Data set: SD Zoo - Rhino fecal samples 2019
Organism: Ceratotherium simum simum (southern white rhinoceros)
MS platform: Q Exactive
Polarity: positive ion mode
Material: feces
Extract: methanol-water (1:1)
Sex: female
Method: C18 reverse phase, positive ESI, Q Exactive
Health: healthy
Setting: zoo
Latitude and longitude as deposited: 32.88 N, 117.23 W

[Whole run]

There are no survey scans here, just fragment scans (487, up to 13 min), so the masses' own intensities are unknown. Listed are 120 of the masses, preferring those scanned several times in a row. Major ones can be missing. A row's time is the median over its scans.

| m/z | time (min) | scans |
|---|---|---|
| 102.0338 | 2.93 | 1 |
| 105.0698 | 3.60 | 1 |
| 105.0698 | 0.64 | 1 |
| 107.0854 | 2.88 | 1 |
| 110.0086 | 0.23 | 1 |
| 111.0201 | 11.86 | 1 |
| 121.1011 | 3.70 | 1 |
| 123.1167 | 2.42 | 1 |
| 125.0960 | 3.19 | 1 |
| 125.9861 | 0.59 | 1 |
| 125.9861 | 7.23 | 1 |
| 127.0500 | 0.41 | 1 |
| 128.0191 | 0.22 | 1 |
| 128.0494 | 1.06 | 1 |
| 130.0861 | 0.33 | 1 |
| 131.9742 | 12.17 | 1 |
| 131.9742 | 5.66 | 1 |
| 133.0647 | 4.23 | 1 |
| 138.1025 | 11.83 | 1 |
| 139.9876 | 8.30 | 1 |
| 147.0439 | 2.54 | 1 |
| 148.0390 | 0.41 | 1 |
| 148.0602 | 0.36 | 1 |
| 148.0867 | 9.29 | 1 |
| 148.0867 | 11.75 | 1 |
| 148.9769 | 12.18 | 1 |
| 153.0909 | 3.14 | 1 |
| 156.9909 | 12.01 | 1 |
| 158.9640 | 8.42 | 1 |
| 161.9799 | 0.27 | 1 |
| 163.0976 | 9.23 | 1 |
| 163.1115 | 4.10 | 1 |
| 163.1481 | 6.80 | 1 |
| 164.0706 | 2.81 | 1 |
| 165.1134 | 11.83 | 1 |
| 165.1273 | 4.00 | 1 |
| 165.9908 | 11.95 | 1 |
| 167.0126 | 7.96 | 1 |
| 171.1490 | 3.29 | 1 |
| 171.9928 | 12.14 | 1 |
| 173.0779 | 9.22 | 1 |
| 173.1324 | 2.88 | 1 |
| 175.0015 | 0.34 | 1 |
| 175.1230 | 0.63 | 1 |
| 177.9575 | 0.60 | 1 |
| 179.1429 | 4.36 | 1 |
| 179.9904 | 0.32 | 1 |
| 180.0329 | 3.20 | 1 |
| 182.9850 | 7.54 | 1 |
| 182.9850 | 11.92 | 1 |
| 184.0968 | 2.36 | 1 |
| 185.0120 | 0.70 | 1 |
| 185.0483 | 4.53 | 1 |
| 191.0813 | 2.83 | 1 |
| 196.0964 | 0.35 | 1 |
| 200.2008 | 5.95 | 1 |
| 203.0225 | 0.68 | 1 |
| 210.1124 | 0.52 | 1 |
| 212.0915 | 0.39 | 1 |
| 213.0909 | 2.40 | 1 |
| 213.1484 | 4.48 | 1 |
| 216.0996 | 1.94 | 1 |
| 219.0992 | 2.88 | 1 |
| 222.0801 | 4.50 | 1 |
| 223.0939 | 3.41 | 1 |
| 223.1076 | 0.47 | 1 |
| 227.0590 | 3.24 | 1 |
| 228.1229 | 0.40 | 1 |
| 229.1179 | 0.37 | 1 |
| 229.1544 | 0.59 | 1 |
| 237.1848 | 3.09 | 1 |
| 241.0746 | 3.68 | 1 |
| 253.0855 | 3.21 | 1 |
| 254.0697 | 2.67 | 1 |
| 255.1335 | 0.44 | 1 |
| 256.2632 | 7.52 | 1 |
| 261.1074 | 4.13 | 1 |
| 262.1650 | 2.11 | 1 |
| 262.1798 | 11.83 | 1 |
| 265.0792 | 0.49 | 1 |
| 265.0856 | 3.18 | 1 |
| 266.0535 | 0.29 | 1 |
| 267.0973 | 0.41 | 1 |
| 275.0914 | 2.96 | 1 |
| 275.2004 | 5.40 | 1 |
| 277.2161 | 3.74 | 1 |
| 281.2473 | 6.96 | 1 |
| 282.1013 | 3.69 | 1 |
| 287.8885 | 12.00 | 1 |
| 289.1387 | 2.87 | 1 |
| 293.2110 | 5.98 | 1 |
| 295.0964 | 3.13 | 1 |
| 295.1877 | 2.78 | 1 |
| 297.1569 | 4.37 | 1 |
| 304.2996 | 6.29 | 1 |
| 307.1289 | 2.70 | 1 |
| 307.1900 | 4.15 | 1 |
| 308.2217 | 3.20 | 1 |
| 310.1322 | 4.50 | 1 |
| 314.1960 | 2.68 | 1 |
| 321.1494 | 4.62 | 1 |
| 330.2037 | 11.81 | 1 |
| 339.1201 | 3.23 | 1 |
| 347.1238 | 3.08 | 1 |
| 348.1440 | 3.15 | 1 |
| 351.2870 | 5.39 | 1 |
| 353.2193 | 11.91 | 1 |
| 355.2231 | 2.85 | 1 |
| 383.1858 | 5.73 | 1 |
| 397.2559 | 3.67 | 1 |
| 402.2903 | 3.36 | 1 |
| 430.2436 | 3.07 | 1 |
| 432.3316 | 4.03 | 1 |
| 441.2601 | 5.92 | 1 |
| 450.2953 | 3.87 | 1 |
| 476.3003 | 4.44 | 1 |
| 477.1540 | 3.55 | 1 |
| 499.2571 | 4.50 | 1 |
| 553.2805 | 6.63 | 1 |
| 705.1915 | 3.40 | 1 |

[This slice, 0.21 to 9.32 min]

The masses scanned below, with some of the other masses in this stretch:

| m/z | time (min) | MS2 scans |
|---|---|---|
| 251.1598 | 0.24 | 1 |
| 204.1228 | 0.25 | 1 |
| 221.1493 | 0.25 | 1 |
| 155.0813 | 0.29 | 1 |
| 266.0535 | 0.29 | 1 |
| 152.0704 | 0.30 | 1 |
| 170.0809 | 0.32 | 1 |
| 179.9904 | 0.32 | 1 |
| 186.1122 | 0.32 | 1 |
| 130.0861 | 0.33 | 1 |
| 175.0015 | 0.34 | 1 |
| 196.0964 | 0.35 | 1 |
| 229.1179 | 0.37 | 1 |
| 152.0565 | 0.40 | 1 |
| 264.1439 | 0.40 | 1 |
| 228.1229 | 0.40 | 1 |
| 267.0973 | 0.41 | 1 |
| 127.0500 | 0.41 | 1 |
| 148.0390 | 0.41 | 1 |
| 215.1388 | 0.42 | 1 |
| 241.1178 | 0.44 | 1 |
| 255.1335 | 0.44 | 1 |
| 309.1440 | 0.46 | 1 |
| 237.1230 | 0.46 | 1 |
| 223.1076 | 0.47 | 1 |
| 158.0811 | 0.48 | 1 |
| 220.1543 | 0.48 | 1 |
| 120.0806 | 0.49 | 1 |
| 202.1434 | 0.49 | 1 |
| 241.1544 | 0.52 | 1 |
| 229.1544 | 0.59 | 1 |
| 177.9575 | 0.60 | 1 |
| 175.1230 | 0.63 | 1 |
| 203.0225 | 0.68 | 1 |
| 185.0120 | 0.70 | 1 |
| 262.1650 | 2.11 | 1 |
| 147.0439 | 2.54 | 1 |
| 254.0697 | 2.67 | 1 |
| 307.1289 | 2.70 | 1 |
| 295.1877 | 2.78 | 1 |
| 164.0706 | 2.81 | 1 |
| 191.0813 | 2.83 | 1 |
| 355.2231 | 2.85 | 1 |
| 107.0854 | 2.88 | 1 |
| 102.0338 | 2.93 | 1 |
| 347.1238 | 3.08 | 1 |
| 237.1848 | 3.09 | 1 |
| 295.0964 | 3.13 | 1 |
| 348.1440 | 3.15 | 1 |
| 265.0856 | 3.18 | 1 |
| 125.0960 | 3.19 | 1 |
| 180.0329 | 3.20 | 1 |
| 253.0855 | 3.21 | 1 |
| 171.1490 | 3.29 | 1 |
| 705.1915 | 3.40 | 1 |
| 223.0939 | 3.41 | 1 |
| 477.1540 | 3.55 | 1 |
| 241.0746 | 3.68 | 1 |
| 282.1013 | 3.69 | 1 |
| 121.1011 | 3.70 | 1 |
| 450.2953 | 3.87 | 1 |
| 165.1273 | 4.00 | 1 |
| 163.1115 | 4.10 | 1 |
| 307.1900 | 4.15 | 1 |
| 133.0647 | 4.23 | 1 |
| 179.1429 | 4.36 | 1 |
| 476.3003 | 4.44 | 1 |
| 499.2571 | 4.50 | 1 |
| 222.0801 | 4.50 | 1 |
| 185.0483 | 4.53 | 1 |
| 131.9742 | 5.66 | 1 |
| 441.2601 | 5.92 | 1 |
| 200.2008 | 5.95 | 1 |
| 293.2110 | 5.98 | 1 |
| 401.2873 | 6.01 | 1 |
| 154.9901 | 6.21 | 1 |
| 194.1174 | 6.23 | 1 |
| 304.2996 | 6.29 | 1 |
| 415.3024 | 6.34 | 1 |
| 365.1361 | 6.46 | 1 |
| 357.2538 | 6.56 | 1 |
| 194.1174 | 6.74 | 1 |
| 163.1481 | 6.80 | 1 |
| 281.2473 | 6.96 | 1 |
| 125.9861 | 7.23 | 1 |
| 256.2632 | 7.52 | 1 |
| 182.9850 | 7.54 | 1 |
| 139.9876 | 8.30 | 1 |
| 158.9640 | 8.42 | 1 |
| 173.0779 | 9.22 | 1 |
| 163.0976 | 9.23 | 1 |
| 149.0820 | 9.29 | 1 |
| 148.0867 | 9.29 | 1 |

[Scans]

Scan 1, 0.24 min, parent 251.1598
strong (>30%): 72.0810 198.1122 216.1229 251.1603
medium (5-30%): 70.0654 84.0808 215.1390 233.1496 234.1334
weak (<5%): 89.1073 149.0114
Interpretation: Ion C10H23N2O5+, likely [M+H]+ of C10H22N2O5; structure open. Class: Organooxygen compounds.
Assigned peaks: 70.0654: C4H8N+ | 72.0810: C4H10N+ | 84.0808: C5H10N+ | 89.1073: C4H13N2+ | 198.1122: C10H16NO3+ (loss of 2 H2O + NH3) | 215.1390: C10H19N2O3+ (loss of 2 H2O) | 216.1229: C10H18NO4+ (loss of H2O + NH3) | 233.1496: C10H21N2O4+ (loss of H2O) | 234.1334: C10H20NO5+ (loss of NH3) | 251.1603: C10H23N2O5+ (precursor)
Candidates for C10H22N2O5 [M+H]+, with the chance of each: 5% NCCCCNCC(=O)C(O)C(O)C(O)CO (in silico) | 4% NCCCCNC1C(O)OC(CO)C(O)C1O (in silico) | 4% NCCCCNCC1(O)OC(CO)C(O)C1O (in silico) | 3% NCCCCNC(C=O)C(O)C(O)C(O)CO (in silico) | 84% not listed

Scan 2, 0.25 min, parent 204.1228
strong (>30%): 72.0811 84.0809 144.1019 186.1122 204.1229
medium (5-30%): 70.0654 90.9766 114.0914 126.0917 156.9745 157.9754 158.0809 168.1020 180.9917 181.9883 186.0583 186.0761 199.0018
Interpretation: Composition C9H18NO4+; not identified further.
Assigned peaks: 70.0654: C4H8N+ | 72.0811: C4H10N+ | 84.0809: C5H10N+ | 114.0914: C6H12NO+ (loss of C3H6O3) | 126.0917: C7H12NO+ (loss of C2H6O3) | 144.1019: C7H14NO2+ (loss of C2H4O2) | 158.0809: C7H12NO3+ (loss of C2H6O) | 168.1020: C9H14NO2+ (loss of 2 H2O) | 186.1122: C9H16NO3+ (loss of H2O) | 204.1229: C9H18NO4+ (precursor)

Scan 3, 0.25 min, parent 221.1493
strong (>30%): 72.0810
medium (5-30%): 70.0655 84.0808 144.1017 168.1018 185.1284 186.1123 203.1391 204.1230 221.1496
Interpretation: Ion C9H21N2O4+, likely [M+H]+ of C9H20N2O4; structure open.
Assigned peaks: 70.0655: C4H8N+ | 72.0810: C4H10N+ | 84.0808: C5H10N+ | 144.1017: C7H14NO2+ (loss of C2H7NO2) | 168.1018: C9H14NO2+ (loss of 2 H2O + NH3) | 185.1284: C9H17N2O2+ (loss of 2 H2O) | 186.1123: C9H16NO3+ (loss of H2O + NH3) | 203.1391: C9H19N2O3+ (loss of H2O) | 204.1230: C9H18NO4+ (loss of NH3) | 221.1496: C9H21N2O4+ (precursor)
Candidates for C9H20N2O4 [M+H]+, with the chance of each: 18% NCCCCNCC(=O)C(O)C(O)CO (in silico) | 7% 2-(4-aminobutylamino)oxane-3,4,5-triol, NCCCCNC1OCC(O)C(O)C1O | 75% not listed

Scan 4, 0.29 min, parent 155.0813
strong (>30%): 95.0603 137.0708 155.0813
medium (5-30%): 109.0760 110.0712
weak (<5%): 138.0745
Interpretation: Ion C7H11N2O2+, likely [M+H]+ of C7H10N2O2; structure open.
Assigned peaks: 95.0603: C5H7N2+ (loss of C2H4O2) | 109.0760: C6H9N2+ (loss of CH2O2) | 137.0708: C7H9N2O+ (loss of H2O) | 155.0813: C7H11N2O2+ (precursor)
Candidates for C7H10N2O2 [M+H]+, with the chance of each: 10% 3-(1-methylimidazol-4-yl)propanoic acid, Cn1cnc(CCC(=O)O)c1 | 90% not listed

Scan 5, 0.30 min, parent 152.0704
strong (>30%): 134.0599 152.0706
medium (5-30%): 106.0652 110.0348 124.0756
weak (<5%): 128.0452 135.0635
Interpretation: Composition C8H10NO2+; not identified further.
Assigned peaks: 106.0652: C7H8N+ (loss of CH2O2) | 124.0756: C7H10NO+ (loss of CO) | 134.0599: C8H8NO+ (loss of H2O) | 152.0706: C8H10NO2+ (precursor)

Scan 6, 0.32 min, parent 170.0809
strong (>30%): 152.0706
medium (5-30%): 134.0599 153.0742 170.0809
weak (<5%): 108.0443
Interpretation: Ion C8H12NO3+, likely [M+H]+ of C8H11NO3; structure open.
Assigned peaks: 108.0443: C6H6NO+ (loss of C2H6O2) | 134.0599: C8H8NO+ (loss of 2 H2O) | 152.0706: C8H10NO2+ (loss of H2O) | 170.0809: C8H12NO3+ (precursor)
Candidates for C8H11NO3 [M+H]+, with the chance of each: 40% pyridoxine, Cc1ncc(CO)c(CO)c1O | 60% not listed

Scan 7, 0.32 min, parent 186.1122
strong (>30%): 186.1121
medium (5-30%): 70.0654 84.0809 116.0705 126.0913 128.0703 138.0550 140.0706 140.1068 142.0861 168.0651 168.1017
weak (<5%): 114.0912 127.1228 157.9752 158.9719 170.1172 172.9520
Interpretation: Composition C9H16NO3+; not identified further.
Assigned peaks: 70.0654: C4H8N+ | 84.0809: C5H10N+ | 114.0912: C6H12NO+ (loss of C3H4O2) | 116.0705: C5H10NO2+ (loss of C4H6O) | 126.0913: C7H12NO+ (loss of C2H4O2) | 128.0703: C6H10NO2+ (loss of C3H6O) | 138.0550: C7H8NO2+ | 140.0706: C7H10NO2+ (loss of C2H6O) | 140.1068: C8H14NO+ (loss of CH2O2) | 142.0861: C7H12NO2+ (loss of C2H4O) | 168.1017: C9H14NO2+ (loss of H2O) | 186.1121: C9H16NO3+ (precursor)

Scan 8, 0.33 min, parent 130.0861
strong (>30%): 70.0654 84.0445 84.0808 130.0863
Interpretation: Composition C6H12NO2+; not identified further.
Assigned peaks: 70.0654: C4H8N+ (loss of C2H4O2) | 84.0445: C4H6NO+ (loss of C2H6O) | 84.0808: C5H10N+ (loss of CH2O2) | 130.0863: C6H12NO2+ (precursor)

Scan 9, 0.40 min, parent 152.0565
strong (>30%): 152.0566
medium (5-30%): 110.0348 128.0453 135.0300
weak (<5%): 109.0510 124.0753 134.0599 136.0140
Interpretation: Composition C5H6N5O+; not identified further. Class: Imidazopyrimidines.
Assigned peaks: 109.0510: C4H5N4+ (loss of HNCO) | 110.0348: C4H4N3O+ (loss of CH2N2) | 135.0300: C5H3N4O+ (loss of NH3) | 152.0566: C5H6N5O+ (precursor)

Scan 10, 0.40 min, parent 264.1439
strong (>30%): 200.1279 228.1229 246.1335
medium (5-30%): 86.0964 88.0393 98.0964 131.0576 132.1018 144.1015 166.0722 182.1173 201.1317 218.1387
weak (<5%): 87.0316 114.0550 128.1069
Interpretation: Level 3: related to the [M+H]+ ion of a known compound, CC(C)(C)C(N)C(=O)OCC(=O)C(O)C(O)C(O)CO, with -CH2O (-30.0106 Da). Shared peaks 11, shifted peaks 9. That gives C11H21NO6 ([M+H]+). The formula is firmer than the structure.
Assigned peaks: 86.0964: C5H12N+ | 98.0964: C6H12N+ | 128.1069: C7H14NO+ | 132.1018: C6H14NO2+ | 144.1015: C7H14NO2+ | 182.1173: C10H16NO2+ | 200.1279: C10H18NO3+ (loss of CH2O2 + H2O) | 218.1387: C10H20NO4+ (loss of CH2O2) | 228.1229: C11H18NO4+ (loss of 2 H2O) | 246.1335: C11H20NO5+ (loss of H2O)

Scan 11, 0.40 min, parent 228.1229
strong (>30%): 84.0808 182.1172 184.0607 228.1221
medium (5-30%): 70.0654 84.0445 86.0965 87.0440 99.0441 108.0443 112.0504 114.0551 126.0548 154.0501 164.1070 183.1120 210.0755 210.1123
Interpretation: Comes out with scan 10, and the two masses fit one molecule, C11H21NO6, as [M+H]+ there and [M+H-2H2O]+ here. That would make the ion C11H18NO4+.
Assigned peaks: 70.0654: C4H8N+ | 84.0445: C4H6NO+ | 84.0808: C5H10N+ | 86.0965: C5H12N+ | 87.0440: C4H7O2+ | 99.0441: C5H7O2+ | 108.0443: C6H6NO+ | 114.0551: C5H8NO2+ | 126.0548: C6H8NO2+ | 154.0501: C7H8NO3+ (loss of C4H10O) | 164.1070: C10H14NO+ (loss of CH2O2 + H2O) | 182.1172: C10H16NO2+ (loss of CH2O2) | 184.0607: C8H10NO4+ (loss of C3H8) | 210.1123: C11H16NO3+ (loss of H2O) | 228.1221: C11H18NO4+ (precursor)

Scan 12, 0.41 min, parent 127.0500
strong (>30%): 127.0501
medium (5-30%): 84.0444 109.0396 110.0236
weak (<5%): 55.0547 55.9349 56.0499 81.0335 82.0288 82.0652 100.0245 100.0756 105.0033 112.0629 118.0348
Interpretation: Formula C5H6N2O2, ion [M+H]+. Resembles Thymine (Cc1c[nH]c(=O)[nH]c1=O) but not peak for peak; possibly an isomer.
Assigned peaks: 56.0499: C3H6N+ (loss of C2HNO2) | 82.0288: C4H4NO+ (loss of CH3NO) | 84.0444: C4H6NO+ (loss of HNCO) | 109.0396: C5H5N2O+ (loss of H2O) | 110.0236: C5H4NO2+ (loss of NH3) | 127.0501: C5H7N2O2+ (precursor)

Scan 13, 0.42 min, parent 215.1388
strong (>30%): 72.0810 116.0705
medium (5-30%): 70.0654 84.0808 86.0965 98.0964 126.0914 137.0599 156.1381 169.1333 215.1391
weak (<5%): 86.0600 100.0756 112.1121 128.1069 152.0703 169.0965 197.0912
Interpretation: Tentative: Valylproline (C10H18N2O3, [M+H]+), CC(C)C(N)C(=O)N1CCCC1C(=O)O, or a close isomer.
Assigned peaks: 70.0654: C4H8N+ | 72.0810: C4H10N+ | 84.0808: C5H10N+ | 86.0965: C5H12N+ | 116.0705: C5H10NO2+ (loss of C5H9NO) | 152.0703: C8H10NO2+ | 215.1391: C10H19N2O3+ (precursor)

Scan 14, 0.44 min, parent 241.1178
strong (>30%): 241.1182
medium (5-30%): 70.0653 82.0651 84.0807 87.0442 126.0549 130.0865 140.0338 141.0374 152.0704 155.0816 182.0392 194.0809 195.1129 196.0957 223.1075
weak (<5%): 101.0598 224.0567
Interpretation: Best ion formula, uncertain: C11H17N2O4+.
Assigned peaks: 70.0653: C4H8N+ | 82.0651: C5H8N+ | 84.0807: C5H10N+ | 87.0442: C4H7O2+ | 101.0598: C5H9O2+ | 126.0549: C6H8NO2+ | 130.0865: C6H12NO2+ | 140.0338: C6H6NO3+ | 152.0704: C8H10NO2+ (loss of C3H7NO2) | 155.0816: C7H11N2O2+ (loss of C4H6O2) | 194.0809: C10H12NO3+ (loss of CH5NO) | 195.1129: C10H15N2O2+ (loss of CH2O2) | 223.1075: C11H15N2O3+ (loss of H2O) | 241.1182: C11H17N2O4+ (precursor)

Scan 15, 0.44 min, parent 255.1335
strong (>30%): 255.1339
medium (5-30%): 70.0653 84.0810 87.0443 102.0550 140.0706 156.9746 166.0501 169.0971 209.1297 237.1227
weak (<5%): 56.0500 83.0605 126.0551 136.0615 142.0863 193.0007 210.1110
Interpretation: Best ion formula, uncertain: C12H19N2O4+.
Assigned peaks: 56.0500: C3H6N+ | 70.0653: C4H8N+ | 83.0605: C4H7N2+ | 84.0810: C5H10N+ | 87.0443: C4H7O2+ | 102.0550: C4H8NO2+ | 126.0551: C6H8NO2+ | 140.0706: C7H10NO2+ | 142.0863: C7H12NO2+ | 166.0501: C8H8NO3+ (loss of C4H11NO) | 169.0971: C8H13N2O2+ (loss of C4H6O2) | 237.1227: C12H17N2O3+ (loss of H2O) | 255.1339: C12H19N2O4+ (precursor)

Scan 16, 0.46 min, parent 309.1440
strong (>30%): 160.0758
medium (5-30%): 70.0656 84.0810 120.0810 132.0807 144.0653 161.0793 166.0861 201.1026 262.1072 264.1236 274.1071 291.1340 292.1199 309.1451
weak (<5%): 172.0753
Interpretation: Ion C15H21N2O5+, likely [M+H]+ of C15H20N2O5; structure open.
Assigned peaks: 70.0656: C4H8N+ | 84.0810: C5H10N+ | 120.0810: C8H10N+ | 132.0807: C9H10N+ | 144.0653: C6H10NO3+ | 160.0758: C10H10NO+ | 166.0861: C9H12NO2+ | 172.0753: C11H10NO+ | 201.1026: C12H13N2O+ | 262.1072: C14H16NO4+ (loss of CH5NO) | 264.1236: C14H18NO4+ (loss of CH3NO) | 274.1071: C15H16NO4+ (loss of H2O + NH3) | 291.1340: C15H19N2O4+ (loss of H2O) | 309.1451: C15H21N2O5+ (precursor)

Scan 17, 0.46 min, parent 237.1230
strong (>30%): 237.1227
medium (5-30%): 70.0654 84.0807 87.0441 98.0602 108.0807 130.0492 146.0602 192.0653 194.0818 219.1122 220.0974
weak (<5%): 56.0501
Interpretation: Composition C12H17N2O3+; not identified further.
Assigned peaks: 56.0501: C3H6N+ | 70.0654: C4H8N+ | 84.0807: C5H10N+ | 87.0441: C4H7O2+ | 98.0602: C5H8NO+ | 108.0807: C7H10N+ | 130.0492: C5H8NO3+ | 146.0602: C9H8NO+ (loss of C3H9NO2) | 192.0653: C10H10NO3+ (loss of C2H7N) | 194.0818: C10H12NO3+ (loss of C2H5N) | 219.1122: C12H15N2O2+ (loss of H2O) | 220.0974: C12H14NO3+ (loss of NH3) | 237.1227: C12H17N2O3+ (precursor)

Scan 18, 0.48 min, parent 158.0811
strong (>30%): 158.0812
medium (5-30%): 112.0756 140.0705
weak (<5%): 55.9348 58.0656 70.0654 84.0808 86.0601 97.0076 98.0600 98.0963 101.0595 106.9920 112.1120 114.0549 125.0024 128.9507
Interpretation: Ion C7H12NO3+, likely [M+H]+ of C7H11NO3; structure open.
Assigned peaks: 58.0656: C3H8N+ | 70.0654: C4H8N+ (loss of C3H4O3) | 84.0808: C5H10N+ (loss of C2H2O3) | 86.0601: C4H8NO+ (loss of C3H4O2) | 98.0600: C5H8NO+ (loss of C2H4O2) | 101.0595: C5H9O2+ (loss of C2H3NO) | 112.0756: C6H10NO+ (loss of CH2O2) | 114.0549: C5H8NO2+ (loss of C2H4O) | 140.0705: C7H10NO2+ (loss of H2O) | 158.0812: C7H12NO3+ (precursor)

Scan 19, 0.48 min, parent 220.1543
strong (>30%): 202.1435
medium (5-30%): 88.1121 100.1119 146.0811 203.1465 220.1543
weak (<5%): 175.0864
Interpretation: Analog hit: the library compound | CCCC(C)NC(C=O)C(O)C(O)C(O)CO | [M+H]+ | delta -30.0106 | -CH2O. 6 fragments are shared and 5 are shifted. That gives C10H21NO4 ([M+H]+). The link is tentative.
Assigned peaks: 100.1119: C6H14N+ | 202.1435: C10H20NO3+ (loss of H2O) | 220.1543: C10H22NO4+ (precursor)

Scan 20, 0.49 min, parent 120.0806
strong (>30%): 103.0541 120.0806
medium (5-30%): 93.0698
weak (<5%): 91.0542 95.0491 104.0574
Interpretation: Composition C8H10N+; not identified further.
Assigned peaks: 91.0542: C7H7+ (loss of CH3N) | 93.0698: C7H9+ (loss of HCN) | 103.0541: C8H7+ (loss of NH3) | 120.0806: C8H10N+ (precursor)

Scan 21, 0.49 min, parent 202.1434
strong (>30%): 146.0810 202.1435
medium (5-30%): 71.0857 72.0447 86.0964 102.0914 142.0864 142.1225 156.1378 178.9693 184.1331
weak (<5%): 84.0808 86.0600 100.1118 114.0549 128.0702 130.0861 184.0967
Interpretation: Appears at about the same time as scan 19, and together they fit one molecule, C10H21NO4, as [M+H]+ there and [M+H-H2O]+ here. The ion is then C10H20NO3+.
Assigned peaks: 71.0857: C5H11+ | 72.0447: C3H6NO+ | 84.0808: C5H10N+ | 86.0600: C4H8NO+ | 86.0964: C5H12N+ | 100.1118: C6H14N+ | 102.0914: C5H12NO+ | 114.0549: C5H8NO2+ (loss of C5H12O) | 128.0702: C6H10NO2+ (loss of C4H10O) | 130.0861: C6H12NO2+ (loss of C4H8O) | 142.0864: C7H12NO2+ (loss of C3H8O) | 142.1225: C8H16NO+ (loss of C2H4O2) | 146.0810: C6H12NO3+ (loss of C4H8) | 156.1378: C9H18NO+ (loss of CH2O2) | 184.1331: C10H18NO2+ (loss of H2O) | 202.1435: C10H20NO3+ (precursor)

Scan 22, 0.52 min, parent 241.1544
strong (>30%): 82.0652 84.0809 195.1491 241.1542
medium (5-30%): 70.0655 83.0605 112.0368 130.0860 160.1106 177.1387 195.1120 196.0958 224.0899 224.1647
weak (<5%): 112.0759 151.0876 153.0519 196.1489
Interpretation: Ion C12H21N2O3+, likely [M+H]+ of C12H20N2O3; structure open.
Assigned peaks: 70.0655: C4H8N+ | 82.0652: C5H8N+ | 83.0605: C4H7N2+ | 84.0809: C5H10N+ | 112.0759: C6H10NO+ | 130.0860: C6H12NO2+ | 177.1387: C11H17N2+ (loss of CH2O2 + H2O) | 195.1120: C10H15N2O2+ (loss of C2H6O) | 195.1491: C11H19N2O+ (loss of CH2O2) | 196.0958: C10H14NO3+ (loss of C2H7N) | 241.1542: C12H21N2O3+ (precursor)
Candidates for C12H20N2O3 [M+H]+, with the chance of each: 13% CCC(C)C(NC(=O)C1CCC=CN1)C(=O)O (in silico) | 3% CCC(C)C(NC(=O)C1NC=CC1C)C(=O)O (in silico) | 84% not listed

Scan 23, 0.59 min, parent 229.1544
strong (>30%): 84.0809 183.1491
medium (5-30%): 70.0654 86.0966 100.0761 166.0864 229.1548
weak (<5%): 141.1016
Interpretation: Ion C11H21N2O3+, likely [M+H]+ of C11H20N2O3; structure open.
Assigned peaks: 70.0654: C4H8N+ | 84.0809: C5H10N+ | 86.0966: C5H12N+ | 100.0761: C5H10NO+ | 141.1016: C7H13N2O+ (loss of C4H8O2) | 166.0864: C9H12NO2+ | 183.1491: C10H19N2O+ (loss of CH2O2) | 229.1548: C11H21N2O3+ (precursor)

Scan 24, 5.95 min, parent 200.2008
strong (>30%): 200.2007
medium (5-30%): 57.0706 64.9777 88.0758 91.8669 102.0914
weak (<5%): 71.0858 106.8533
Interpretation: [M+H]+ of C12H25NO; probably Dodecanamide, CCCCCCCCCCCC(N)=O or a near isomer.
Assigned peaks: 57.0706: C4H9+ | 71.0858: C5H11+ | 88.0758: C4H10NO+ | 102.0914: C5H12NO+ (loss of C7H14) | 200.2007: C12H26NO+ (precursor)

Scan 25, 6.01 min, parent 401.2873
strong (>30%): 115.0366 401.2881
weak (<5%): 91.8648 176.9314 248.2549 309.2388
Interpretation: Ion C20H42NaO6+, likely [M+Na]+ of C20H42O6; structure open. This scan alone may not settle the call.
Assigned peaks: 115.0366: C3H8NaO3+ | 401.2881: C20H42NaO6+ (precursor)

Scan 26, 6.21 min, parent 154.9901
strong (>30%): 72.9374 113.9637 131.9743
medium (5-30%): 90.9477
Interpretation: Likely inorganic or metal-containing ion.

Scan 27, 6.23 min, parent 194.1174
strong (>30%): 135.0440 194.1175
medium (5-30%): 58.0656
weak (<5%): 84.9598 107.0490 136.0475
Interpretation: Tentatively (4-carboxyphenyl)methyl-trimethylazanium, C[N+](C)(C)Cc1ccc(C(=O)O)cc1 (C11H16NO2, [M]+).
Assigned peaks: 58.0656: C3H8N+ | 107.0490: C7H7O+ (loss of C4H9NO) | 135.0440: C8H7O2+ (loss of C3H9N) | 194.1175: C11H16NO2+ (precursor)
Candidates for C11H16NO2 [M]+, with the chance of each: 57% (4-carboxyphenyl)methyl-trimethylazanium, C[N+](C)(C)Cc1ccc(C(=O)O)cc1 | 6% (3-carboxyphenyl)methyl-trimethylazanium, C[N+](C)(C)Cc1cccc(C(=O)O)c1 | 37% not listed

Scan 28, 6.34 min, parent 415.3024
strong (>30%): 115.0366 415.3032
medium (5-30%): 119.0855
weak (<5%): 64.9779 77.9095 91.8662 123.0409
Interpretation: By mass alone: 119.0855 C9H11+. No formula scored well. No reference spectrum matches.

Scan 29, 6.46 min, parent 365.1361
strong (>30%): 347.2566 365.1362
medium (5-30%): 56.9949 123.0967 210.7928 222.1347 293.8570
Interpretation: Best ion formula, uncertain: C20H22NaO5+. This scan alone may not settle the call.

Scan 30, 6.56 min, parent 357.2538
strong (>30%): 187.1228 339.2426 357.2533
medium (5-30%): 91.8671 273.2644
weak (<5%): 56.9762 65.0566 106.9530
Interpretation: Best ion formula, uncertain: C22H33N2O2+. This scan alone may not settle the call.
Assigned peaks: 187.1228: C12H15N2+ | 339.2426: C22H31N2O+ (loss of H2O) | 357.2533: C22H33N2O2+ (precursor)

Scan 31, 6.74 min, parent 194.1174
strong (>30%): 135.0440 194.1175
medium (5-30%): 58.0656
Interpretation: Tentatively (4-carboxyphenyl)methyl-trimethylazanium, C[N+](C)(C)Cc1ccc(C(=O)O)cc1 (C11H16NO2, [M]+).
Assigned peaks: 58.0656: C3H8N+ | 135.0440: C8H7O2+ (loss of C3H9N) | 194.1175: C11H16NO2+ (precursor)
Candidates for C11H16NO2 [M]+, with the chance of each: 58% (4-carboxyphenyl)methyl-trimethylazanium, C[N+](C)(C)Cc1ccc(C(=O)O)cc1 | 6% (3-carboxyphenyl)methyl-trimethylazanium, C[N+](C)(C)Cc1cccc(C(=O)O)c1 | 36% not listed

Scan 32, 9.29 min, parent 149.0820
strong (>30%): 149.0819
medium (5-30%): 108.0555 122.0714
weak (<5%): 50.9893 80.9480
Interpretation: Composition C7H9N4+; not identified further.
Assigned peaks: 108.0555: C5H6N3+ (loss of C2H3N) | 122.0714: C6H8N3+ (loss of HCN) | 149.0819: C7H9N4+ (precursor)

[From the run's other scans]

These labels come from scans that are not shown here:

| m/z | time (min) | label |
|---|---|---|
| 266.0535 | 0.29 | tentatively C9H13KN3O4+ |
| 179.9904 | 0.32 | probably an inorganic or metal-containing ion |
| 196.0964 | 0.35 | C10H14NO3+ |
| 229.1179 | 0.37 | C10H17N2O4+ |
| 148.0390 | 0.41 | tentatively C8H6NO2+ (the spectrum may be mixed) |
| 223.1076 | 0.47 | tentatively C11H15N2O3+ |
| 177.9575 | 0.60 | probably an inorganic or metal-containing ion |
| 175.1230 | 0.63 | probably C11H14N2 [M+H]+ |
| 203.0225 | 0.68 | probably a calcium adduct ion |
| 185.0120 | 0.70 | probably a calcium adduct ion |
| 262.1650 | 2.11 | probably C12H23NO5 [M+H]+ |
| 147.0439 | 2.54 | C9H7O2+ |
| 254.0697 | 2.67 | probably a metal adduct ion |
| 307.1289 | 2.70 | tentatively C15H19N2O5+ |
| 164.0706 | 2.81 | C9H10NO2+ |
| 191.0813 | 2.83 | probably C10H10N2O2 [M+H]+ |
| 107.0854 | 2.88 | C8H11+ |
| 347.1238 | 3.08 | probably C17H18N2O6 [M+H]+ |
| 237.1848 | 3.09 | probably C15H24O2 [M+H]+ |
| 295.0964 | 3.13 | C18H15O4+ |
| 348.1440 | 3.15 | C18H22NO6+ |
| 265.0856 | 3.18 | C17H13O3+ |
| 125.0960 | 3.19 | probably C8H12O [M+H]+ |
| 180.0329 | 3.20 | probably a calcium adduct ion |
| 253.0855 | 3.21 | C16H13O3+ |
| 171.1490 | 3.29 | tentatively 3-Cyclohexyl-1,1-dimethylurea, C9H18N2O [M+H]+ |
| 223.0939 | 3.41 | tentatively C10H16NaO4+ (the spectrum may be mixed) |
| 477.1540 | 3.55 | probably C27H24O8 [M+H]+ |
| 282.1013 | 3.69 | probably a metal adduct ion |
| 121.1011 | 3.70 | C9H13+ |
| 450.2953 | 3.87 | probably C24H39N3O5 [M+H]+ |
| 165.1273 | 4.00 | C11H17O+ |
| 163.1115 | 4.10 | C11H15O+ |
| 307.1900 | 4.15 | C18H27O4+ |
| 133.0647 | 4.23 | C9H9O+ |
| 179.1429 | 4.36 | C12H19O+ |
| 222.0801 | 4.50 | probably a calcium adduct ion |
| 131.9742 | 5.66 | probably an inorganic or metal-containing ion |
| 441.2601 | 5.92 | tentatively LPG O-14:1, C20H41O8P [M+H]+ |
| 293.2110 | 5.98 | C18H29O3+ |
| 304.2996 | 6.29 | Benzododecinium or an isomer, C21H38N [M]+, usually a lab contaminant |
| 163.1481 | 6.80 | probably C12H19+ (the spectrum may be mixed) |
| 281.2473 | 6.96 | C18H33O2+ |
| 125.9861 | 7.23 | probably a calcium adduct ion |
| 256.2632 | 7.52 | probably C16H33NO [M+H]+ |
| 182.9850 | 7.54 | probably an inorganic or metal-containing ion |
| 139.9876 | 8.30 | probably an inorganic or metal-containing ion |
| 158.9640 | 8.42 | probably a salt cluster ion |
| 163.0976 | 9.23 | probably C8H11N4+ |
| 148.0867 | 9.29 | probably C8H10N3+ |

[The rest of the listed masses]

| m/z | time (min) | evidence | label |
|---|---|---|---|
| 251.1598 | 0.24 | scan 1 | probably C10H22N2O5 [M+H]+ |
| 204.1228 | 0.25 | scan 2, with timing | probably [M+H-NH3]+ of the molecule that gives 221.1493 (C9H20N2O4) |
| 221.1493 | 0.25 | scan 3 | probably C9H20N2O4 [M+H]+ |
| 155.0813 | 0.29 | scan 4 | probably C7H10N2O2 [M+H]+ |
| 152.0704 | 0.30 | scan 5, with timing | probably [M+H-H2O]+ of the molecule that gives 170.0809 (C8H11NO3) |
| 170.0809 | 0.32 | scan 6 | probably C8H11NO3 [M+H]+ |
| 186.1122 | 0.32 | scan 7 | C9H16NO3+ |
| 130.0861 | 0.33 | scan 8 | C6H12NO2+ |
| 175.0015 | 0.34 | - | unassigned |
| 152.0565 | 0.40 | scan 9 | C5H6N5O+ |
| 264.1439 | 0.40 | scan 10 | probably C11H21NO6 [M+H]+ |
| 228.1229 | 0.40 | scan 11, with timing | probably [M+H-2H2O]+ of the molecule that gives 264.1439 (C11H21NO6) |
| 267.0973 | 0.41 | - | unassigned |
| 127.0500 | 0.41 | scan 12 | tentatively Thymine or an isomer, C5H6N2O2 [M+H]+ |
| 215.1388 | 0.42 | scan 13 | tentatively Valylproline or an isomer, C10H18N2O3 [M+H]+ |
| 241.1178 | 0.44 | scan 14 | tentatively C11H17N2O4+ |
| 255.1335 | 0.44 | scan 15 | tentatively C12H19N2O4+ |
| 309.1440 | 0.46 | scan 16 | probably C15H20N2O5 [M+H]+ |
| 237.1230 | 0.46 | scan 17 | C12H17N2O3+ |
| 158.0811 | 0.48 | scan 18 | probably C7H11NO3 [M+H]+ |
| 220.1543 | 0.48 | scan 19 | probably C10H21NO4 [M+H]+ |
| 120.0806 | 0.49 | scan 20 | C8H10N+ |
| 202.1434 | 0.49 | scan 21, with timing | probably [M+H-H2O]+ of the molecule that gives 220.1543 (C10H21NO4) |
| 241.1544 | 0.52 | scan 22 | probably C12H20N2O3 [M+H]+ |
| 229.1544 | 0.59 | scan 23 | probably C11H20N2O3 [M+H]+ |
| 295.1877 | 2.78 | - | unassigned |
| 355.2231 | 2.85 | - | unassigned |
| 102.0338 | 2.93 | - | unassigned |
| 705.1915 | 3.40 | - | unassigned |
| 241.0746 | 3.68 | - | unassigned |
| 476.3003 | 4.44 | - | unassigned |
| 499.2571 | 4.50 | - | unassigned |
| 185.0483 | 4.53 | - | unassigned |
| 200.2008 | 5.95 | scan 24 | likely Dodecanamide or an isomer, C12H25NO [M+H]+, usually a lab contaminant |
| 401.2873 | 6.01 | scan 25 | probably C20H42O6 [M+Na]+ |
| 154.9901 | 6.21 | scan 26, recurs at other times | probably an inorganic or metal-containing ion (perhaps background, or a peak's tail) |
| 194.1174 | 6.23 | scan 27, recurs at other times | tentatively (4-carboxyphenyl)methyl-trimethylazanium, C11H16NO2 [M]+, usually a lab contaminant (perhaps background, or a peak's tail) |
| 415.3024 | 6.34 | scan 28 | unassigned |
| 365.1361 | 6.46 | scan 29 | tentatively C20H22NaO5+ |
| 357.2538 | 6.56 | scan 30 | tentatively C22H33N2O2+ |
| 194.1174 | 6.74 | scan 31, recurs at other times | tentatively (4-carboxyphenyl)methyl-trimethylazanium, C11H16NO2 [M]+, usually a lab contaminant (perhaps background, or a peak's tail) |
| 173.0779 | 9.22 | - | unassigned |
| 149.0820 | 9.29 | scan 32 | C7H9N4+ |

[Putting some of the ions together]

- At 0.25 min, 2 masses probably come from one molecule, C9H20N2O4: 221.1493 [M+H]+ and 204.1228 [M+H-NH3]+.
- At 0.32 min, 2 masses probably come from one molecule, C8H11NO3: 170.0809 [M+H]+ and 152.0704 [M+H-H2O]+.
- At 0.40 min, 2 masses probably come from one molecule, C11H21NO6: 264.1439 [M+H]+ and 228.1229 [M+H-2H2O]+.
- At 0.48 min, 2 masses probably come from one molecule, C10H21NO4: 220.1543 [M+H]+ and 202.1434 [M+H-H2O]+.